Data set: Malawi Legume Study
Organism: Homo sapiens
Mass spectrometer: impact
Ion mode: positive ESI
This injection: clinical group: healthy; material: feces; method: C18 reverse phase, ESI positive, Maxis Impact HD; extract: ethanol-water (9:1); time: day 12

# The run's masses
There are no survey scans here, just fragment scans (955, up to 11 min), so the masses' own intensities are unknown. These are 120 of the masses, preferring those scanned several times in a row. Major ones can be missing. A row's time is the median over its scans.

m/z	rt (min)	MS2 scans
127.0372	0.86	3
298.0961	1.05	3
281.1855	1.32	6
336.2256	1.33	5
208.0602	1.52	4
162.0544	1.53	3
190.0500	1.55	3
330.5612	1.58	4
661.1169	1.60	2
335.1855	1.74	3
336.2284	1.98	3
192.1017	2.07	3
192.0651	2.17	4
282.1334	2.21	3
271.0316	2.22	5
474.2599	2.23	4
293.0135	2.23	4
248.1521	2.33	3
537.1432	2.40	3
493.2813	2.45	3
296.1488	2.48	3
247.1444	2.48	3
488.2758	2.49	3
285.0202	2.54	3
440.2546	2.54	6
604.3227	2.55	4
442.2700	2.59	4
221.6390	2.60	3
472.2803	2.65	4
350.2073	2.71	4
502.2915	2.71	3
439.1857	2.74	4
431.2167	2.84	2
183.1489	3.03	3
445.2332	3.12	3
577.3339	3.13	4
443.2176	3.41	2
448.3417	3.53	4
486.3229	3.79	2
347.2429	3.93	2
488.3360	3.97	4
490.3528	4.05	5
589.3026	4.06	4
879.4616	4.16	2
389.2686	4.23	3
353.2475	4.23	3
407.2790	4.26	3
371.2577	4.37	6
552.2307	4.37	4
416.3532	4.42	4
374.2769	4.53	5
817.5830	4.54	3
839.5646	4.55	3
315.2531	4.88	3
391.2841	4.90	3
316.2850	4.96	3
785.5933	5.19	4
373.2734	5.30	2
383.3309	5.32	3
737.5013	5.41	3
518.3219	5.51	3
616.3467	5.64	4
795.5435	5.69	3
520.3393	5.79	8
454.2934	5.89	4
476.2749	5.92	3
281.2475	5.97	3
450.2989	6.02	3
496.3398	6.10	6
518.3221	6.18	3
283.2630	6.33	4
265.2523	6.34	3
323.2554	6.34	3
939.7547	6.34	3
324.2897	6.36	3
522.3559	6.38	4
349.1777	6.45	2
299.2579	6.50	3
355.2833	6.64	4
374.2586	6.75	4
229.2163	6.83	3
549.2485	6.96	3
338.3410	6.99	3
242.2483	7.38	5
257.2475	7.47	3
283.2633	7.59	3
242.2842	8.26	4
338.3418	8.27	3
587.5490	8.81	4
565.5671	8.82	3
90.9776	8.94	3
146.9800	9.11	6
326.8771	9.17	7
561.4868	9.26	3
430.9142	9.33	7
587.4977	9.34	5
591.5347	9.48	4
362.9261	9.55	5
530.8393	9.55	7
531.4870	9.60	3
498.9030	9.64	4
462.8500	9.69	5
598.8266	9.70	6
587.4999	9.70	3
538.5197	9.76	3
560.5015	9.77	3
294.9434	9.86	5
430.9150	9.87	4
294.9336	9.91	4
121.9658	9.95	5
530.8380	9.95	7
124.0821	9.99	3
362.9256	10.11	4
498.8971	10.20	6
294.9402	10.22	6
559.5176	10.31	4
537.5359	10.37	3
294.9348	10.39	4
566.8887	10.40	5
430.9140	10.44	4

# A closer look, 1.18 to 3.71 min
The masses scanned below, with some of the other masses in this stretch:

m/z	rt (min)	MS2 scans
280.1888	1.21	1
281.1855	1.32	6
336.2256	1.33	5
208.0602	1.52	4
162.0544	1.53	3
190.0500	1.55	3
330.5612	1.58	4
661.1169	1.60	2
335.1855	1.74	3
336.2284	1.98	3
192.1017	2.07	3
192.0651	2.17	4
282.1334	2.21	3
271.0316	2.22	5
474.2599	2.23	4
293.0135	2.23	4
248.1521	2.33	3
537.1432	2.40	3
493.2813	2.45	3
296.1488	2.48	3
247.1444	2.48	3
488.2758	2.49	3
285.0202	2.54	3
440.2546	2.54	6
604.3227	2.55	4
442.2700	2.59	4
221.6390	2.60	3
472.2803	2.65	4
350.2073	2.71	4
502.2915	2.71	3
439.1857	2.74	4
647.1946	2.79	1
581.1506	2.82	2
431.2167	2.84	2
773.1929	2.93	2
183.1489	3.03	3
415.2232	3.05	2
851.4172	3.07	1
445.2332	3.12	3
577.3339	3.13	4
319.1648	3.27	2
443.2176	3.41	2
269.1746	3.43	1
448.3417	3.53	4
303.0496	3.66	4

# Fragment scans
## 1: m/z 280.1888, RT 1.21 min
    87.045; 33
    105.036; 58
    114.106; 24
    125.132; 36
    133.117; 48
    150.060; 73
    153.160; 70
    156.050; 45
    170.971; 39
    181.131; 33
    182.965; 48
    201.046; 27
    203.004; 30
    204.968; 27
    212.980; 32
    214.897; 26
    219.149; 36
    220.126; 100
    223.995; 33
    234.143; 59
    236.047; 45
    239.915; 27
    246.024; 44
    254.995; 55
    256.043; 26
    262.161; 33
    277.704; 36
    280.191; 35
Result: By mass alone: 125.132 C9H17+, 87.045 C4H7O2+. No confident formula. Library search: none.

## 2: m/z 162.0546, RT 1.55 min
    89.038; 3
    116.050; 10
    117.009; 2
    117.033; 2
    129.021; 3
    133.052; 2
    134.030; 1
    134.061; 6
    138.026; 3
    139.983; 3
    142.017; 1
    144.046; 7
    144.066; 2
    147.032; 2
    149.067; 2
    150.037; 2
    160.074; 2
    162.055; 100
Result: Assigned ions: 144.046 C9H6NO+, 134.061 C8H8NO+, 116.050 C8H6N+. Composition C9H8NO2+; not identified further. May be an in-source fragment.

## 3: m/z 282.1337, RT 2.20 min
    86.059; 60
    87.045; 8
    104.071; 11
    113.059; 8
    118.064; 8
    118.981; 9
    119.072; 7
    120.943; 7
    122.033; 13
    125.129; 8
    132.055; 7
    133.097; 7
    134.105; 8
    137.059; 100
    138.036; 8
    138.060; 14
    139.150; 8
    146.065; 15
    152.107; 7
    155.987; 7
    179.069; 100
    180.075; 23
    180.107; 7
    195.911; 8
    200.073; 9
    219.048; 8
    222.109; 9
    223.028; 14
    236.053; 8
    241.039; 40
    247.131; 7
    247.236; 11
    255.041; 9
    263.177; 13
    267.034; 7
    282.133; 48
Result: Assigned product ions: 179.069 C10H11O3+, 137.059 C8H9O2+, 118.064 C8H8N+, 104.071 C4H10NO2+, 87.045 C4H7O2+, 86.059 C4H8NO+. Likely formula C14H19NO5 ([M+H]+, ion C14H20NO5+).
Chance of each structure for C14H19NO5 [M+H]+: COc1cc(CCC(=O)NCCCC(=O)O)ccc1O (38%) | other (62%)

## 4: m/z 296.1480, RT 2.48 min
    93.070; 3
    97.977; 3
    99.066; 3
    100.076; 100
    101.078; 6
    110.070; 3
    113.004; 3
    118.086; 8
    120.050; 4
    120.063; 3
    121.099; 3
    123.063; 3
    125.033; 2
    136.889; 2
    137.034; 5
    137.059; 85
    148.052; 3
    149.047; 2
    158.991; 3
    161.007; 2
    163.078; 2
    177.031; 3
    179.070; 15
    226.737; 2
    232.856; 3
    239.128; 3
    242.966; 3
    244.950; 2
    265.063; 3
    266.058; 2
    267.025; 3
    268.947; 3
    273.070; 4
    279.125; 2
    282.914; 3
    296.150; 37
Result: Likely formula C15H21NO5 ([M+H]+, ion C15H22NO5+). Likely class: Phenols.
Chance of each structure for C15H21NO5 [M+H]+: COc1cc(CCC(=O)NCCCCC(=O)O)ccc1O (in silico) (20%) | other (80%)

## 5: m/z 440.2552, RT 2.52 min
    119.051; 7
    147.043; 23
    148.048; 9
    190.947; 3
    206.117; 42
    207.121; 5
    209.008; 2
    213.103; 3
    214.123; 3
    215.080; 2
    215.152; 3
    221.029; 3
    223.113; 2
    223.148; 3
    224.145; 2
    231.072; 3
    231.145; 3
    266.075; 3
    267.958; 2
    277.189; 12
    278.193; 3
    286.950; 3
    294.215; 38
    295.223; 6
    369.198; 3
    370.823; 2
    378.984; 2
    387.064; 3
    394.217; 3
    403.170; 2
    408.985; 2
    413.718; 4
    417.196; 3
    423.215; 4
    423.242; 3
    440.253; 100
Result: Likely formula C25H33N3O4 ([M+H]+, ion C25H34N3O4+). Likely class: Cinnamic acids and derivatives.
Chance of each structure for C25H33N3O4 [M+H]+: NCCCCN(CCCNC(=O)CCc1ccc(O)cc1)C(=O)C=Cc1ccc(O)cc1 (in silico) (13%) | O=C(C=Cc1ccc(O)cc1)NCCCCNCCCNC(=O)CCc1ccc(O)cc1 (in silico) (9%) | other (78%)

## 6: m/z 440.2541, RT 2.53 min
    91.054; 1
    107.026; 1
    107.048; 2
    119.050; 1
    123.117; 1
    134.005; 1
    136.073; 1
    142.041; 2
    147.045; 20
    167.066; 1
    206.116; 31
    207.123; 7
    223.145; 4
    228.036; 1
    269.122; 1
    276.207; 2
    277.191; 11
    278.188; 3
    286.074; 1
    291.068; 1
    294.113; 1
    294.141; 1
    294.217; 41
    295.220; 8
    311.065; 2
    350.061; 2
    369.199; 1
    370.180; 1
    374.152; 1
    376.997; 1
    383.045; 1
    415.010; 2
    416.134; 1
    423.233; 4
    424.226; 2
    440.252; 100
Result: Assigned ions: 294.217 C16H28N3O2+, 277.191 C16H25N2O2+, 223.145 C12H19N2O2+, 206.116 C12H16NO2+, 147.045 C9H7O2+, 107.048 C7H7O+. Composition C25H34N3O4+; not identified further. Likely class: Cinnamic acids and derivatives.

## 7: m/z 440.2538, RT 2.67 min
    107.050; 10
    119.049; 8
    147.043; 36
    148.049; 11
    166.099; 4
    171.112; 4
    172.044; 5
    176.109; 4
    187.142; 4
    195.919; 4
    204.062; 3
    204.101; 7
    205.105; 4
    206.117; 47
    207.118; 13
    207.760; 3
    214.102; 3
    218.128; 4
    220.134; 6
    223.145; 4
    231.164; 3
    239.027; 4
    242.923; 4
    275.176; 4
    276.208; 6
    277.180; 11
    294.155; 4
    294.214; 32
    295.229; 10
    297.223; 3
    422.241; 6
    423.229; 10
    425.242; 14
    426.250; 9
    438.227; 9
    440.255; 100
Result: Likely formula C25H33N3O4 ([M+H]+, ion C25H34N3O4+).
Chance of each structure for C25H33N3O4 [M+H]+: O=C(C=Cc1ccc(O)cc1)NCCCCNCCCNC(=O)CCc1ccc(O)cc1 (in silico) (20%) | other (80%)

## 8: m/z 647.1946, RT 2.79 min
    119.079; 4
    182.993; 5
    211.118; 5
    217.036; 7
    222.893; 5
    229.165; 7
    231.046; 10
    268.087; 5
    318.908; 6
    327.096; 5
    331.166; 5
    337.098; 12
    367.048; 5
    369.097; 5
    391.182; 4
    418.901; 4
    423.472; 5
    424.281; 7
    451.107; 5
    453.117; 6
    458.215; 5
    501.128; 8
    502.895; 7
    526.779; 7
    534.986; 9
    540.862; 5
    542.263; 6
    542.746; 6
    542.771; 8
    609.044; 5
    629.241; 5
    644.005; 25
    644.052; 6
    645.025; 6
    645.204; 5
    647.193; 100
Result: Best ion formula, uncertain: C29H36NaO15+.

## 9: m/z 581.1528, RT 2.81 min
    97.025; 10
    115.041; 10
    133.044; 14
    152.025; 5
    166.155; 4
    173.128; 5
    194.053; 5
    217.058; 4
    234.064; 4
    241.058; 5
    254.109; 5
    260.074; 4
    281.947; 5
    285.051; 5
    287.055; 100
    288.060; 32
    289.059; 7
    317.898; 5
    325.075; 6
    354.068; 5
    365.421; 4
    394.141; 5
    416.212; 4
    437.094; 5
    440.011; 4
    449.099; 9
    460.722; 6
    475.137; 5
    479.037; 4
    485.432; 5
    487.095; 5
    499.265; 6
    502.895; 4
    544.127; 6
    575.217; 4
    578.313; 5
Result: Composition C26H29O15+; not identified further. Likely class: Flavonoids.

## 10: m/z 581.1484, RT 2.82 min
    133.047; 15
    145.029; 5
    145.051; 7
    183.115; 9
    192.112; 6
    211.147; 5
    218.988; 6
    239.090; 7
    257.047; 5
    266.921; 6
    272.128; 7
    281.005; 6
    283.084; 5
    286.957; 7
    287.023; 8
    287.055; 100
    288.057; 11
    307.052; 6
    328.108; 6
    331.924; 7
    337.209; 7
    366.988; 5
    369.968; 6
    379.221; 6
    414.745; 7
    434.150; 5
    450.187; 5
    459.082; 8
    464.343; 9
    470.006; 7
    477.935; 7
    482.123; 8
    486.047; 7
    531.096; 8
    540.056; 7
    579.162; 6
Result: Assigned product ions: 287.055 C15H11O6+, 287.023 C7H11O12+. Composition C26H29O15+; not identified further.

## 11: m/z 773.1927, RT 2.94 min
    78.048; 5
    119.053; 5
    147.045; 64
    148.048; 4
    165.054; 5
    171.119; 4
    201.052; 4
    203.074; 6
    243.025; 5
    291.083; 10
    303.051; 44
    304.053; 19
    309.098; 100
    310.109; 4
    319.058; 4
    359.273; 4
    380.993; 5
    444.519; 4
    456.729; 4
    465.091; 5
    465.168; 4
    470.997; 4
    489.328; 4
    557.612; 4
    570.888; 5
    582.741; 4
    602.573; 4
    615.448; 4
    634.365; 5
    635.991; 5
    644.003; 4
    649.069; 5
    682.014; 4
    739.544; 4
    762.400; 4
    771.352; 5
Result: Fragments: 309.098 C15H17O7+, 303.051 C15H11O7+, 147.045 C9H7O2+. Likely formula C36H36O19 ([M+H]+, ion C36H37O19+). Likely class: Flavonoids.

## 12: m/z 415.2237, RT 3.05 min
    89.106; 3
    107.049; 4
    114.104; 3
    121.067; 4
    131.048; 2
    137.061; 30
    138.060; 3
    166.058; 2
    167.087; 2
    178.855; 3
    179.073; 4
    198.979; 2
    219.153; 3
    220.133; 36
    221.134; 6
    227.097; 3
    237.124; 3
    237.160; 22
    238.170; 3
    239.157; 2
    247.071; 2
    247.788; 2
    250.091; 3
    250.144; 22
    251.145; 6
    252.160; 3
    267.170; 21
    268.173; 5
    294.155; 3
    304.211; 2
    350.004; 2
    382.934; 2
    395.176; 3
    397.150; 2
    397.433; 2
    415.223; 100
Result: Likely formula C23H30N2O5 ([M+H]+, ion C23H31N2O5+). Likely class: Phenols.
Chance of each structure for C23H30N2O5 [M+H]+: COc1cc(CCC(=O)NCCCCNC(=O)CCc2ccc(O)cc2)ccc1O (in silico) (20%) | other (80%)

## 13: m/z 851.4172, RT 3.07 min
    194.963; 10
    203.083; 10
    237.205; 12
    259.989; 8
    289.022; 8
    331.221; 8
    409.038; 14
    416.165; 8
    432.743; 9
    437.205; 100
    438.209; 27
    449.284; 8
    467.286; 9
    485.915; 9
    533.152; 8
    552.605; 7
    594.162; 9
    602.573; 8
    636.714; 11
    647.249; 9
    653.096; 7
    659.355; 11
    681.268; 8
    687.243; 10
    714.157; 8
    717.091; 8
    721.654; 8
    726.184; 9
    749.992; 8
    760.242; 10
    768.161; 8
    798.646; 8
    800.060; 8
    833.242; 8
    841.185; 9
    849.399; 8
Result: Elutes with scan 12, and the two masses fit one molecule, C23H30N2O5, as [M+H]+ there and [2M+Na]+ here. So this ion is probably C46H60N4NaO10+.

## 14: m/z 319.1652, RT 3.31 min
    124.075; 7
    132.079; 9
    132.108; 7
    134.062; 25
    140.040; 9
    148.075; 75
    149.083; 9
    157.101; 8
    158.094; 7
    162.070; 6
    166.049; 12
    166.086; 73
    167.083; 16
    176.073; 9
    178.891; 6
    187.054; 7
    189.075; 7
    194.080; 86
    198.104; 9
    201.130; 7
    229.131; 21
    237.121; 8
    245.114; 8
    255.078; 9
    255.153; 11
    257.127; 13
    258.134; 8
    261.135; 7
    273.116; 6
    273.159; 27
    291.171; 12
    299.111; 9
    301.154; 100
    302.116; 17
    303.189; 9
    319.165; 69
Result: Fragments: 301.154 C17H21N2O3+, 194.080 C10H12NO3+, 166.086 C9H12NO2+, 148.075 C9H10NO+. Likely formula C17H22N2O4 ([M+H]+, ion C17H23N2O4+).
Chance of each structure for C17H22N2O4 [M+H]+: CCc1c(Cc2[nH]c(C(=O)O)c(C)c2CC)[nH]c(C(=O)O)c1C (28%) | CCc1c(Cc2[nH]c(C(=O)O)c(CC)c2C)[nH]c(C(=O)O)c1C (3%) | other (69%)

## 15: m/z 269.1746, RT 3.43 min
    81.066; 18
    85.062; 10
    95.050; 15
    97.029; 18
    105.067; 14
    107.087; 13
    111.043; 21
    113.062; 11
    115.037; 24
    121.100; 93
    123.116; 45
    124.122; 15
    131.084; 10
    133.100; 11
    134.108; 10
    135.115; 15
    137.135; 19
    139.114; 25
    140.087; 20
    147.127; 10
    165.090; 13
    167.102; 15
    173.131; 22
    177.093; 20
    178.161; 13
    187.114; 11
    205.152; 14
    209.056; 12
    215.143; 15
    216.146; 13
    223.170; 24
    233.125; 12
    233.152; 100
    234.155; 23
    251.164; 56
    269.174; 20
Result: Mass differences fit H2O to 251.164, 2 H2O to 233.152, CH2O2 to 223.170, C6H10O4 to 123.116. Fragment formulas: 251.164 C15H23O3+, 233.152 C15H21O2+, 223.170 C14H23O2+, 123.116 C9H15+, 121.100 C9H13+, 111.043 C6H7O2+. Likely formula C15H24O4 ([M+H]+, ion C15H25O4+).

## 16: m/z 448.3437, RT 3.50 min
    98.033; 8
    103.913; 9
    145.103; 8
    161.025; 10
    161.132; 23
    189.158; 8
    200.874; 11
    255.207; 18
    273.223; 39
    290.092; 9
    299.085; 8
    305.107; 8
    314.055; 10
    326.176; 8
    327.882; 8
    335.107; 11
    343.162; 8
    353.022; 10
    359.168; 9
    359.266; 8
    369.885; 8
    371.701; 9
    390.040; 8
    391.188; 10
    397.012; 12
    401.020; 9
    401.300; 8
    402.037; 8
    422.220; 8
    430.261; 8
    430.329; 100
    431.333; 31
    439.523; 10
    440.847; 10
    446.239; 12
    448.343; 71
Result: Assigned ions: 430.329 C27H44NO3+, 273.223 C19H29O+, 161.132 C12H17+. Composition C27H46NO4+; not identified further. Likely class: Steroids and steroid derivatives.

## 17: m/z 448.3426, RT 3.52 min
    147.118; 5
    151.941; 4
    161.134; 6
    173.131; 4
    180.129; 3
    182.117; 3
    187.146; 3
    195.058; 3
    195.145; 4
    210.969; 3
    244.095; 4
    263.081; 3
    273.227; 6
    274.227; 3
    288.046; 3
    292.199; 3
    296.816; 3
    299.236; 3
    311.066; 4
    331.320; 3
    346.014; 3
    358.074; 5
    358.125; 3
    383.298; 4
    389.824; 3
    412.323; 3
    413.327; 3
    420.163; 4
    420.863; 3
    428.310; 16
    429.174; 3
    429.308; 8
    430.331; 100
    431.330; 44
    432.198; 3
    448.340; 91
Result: Fragments: 430.331 C27H44NO3+, 147.118 C11H15+. Composition C27H46NO4+; not identified further. Likely class: Steroids and steroid derivatives.

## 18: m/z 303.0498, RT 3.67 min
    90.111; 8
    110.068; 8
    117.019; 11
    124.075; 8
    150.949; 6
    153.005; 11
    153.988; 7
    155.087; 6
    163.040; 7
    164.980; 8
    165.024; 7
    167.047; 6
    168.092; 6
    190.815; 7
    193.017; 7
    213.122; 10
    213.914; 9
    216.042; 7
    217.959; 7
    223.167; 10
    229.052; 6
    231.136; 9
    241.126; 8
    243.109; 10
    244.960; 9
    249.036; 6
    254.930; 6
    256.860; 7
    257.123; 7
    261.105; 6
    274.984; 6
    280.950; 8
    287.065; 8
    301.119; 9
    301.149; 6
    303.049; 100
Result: Assigned product ions: 163.040 C9H7O3+, 117.019 C4H5O4+. Best ion formula, uncertain: C15H11O7+.

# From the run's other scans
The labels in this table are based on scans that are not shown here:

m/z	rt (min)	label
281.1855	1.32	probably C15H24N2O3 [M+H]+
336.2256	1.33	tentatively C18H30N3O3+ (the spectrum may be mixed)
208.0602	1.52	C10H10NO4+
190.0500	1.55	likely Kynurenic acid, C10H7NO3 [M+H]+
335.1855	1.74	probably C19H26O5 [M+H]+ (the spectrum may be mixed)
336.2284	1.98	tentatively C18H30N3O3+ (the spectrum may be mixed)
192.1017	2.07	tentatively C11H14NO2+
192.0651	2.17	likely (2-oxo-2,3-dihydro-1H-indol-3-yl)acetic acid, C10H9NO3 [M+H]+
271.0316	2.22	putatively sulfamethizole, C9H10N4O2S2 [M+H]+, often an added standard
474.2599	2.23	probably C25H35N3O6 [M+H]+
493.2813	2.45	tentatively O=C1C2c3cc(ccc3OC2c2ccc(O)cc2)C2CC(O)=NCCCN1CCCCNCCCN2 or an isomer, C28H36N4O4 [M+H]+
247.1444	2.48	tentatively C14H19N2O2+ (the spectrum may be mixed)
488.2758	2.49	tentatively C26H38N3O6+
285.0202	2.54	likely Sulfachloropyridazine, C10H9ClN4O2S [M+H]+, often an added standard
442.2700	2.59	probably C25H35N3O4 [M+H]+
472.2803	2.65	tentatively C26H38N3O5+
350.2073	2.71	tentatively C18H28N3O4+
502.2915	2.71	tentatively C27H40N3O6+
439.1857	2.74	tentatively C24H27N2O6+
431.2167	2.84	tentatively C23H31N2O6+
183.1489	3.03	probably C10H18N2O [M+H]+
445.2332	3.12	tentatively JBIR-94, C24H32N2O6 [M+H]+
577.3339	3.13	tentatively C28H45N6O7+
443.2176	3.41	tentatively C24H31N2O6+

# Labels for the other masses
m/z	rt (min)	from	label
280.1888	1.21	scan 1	unknown
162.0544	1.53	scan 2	C9H8NO2+
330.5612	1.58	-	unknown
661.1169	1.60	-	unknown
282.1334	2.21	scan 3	probably C14H19NO5 [M+H]+
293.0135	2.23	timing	probably [M+Na]+ of the molecule that gives 271.0316 (putatively sulfamethizole), often an added standard
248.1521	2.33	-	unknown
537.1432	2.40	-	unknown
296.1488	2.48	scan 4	probably C15H21NO5 [M+H]+
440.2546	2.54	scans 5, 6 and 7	probably C25H33N3O4 [M+H]+
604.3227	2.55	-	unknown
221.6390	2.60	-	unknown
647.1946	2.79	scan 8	tentatively C29H36NaO15+
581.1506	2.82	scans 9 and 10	C26H29O15+
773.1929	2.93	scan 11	probably C36H36O19 [M+H]+
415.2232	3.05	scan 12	probably C23H30N2O5 [M+H]+
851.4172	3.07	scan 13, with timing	probably [2M+Na]+ of the molecule that gives 415.2232 (C23H30N2O5)
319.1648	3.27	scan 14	probably C17H22N2O4 [M+H]+
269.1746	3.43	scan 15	probably C15H24O4 [M+H]+
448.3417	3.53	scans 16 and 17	C27H46NO4+
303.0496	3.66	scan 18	tentatively C15H11O7+

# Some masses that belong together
- At 2.22 min, 2 masses probably come from one molecule, putatively sulfamethizole (C9H10N4O2S2), often an added standard: 271.0316 [M+H]+ and 293.0135 [M+Na]+.
- At 3.05 min, 2 masses probably come from one molecule, C23H30N2O5: 415.2232 [M+H]+ and 851.4172 [2M+Na]+.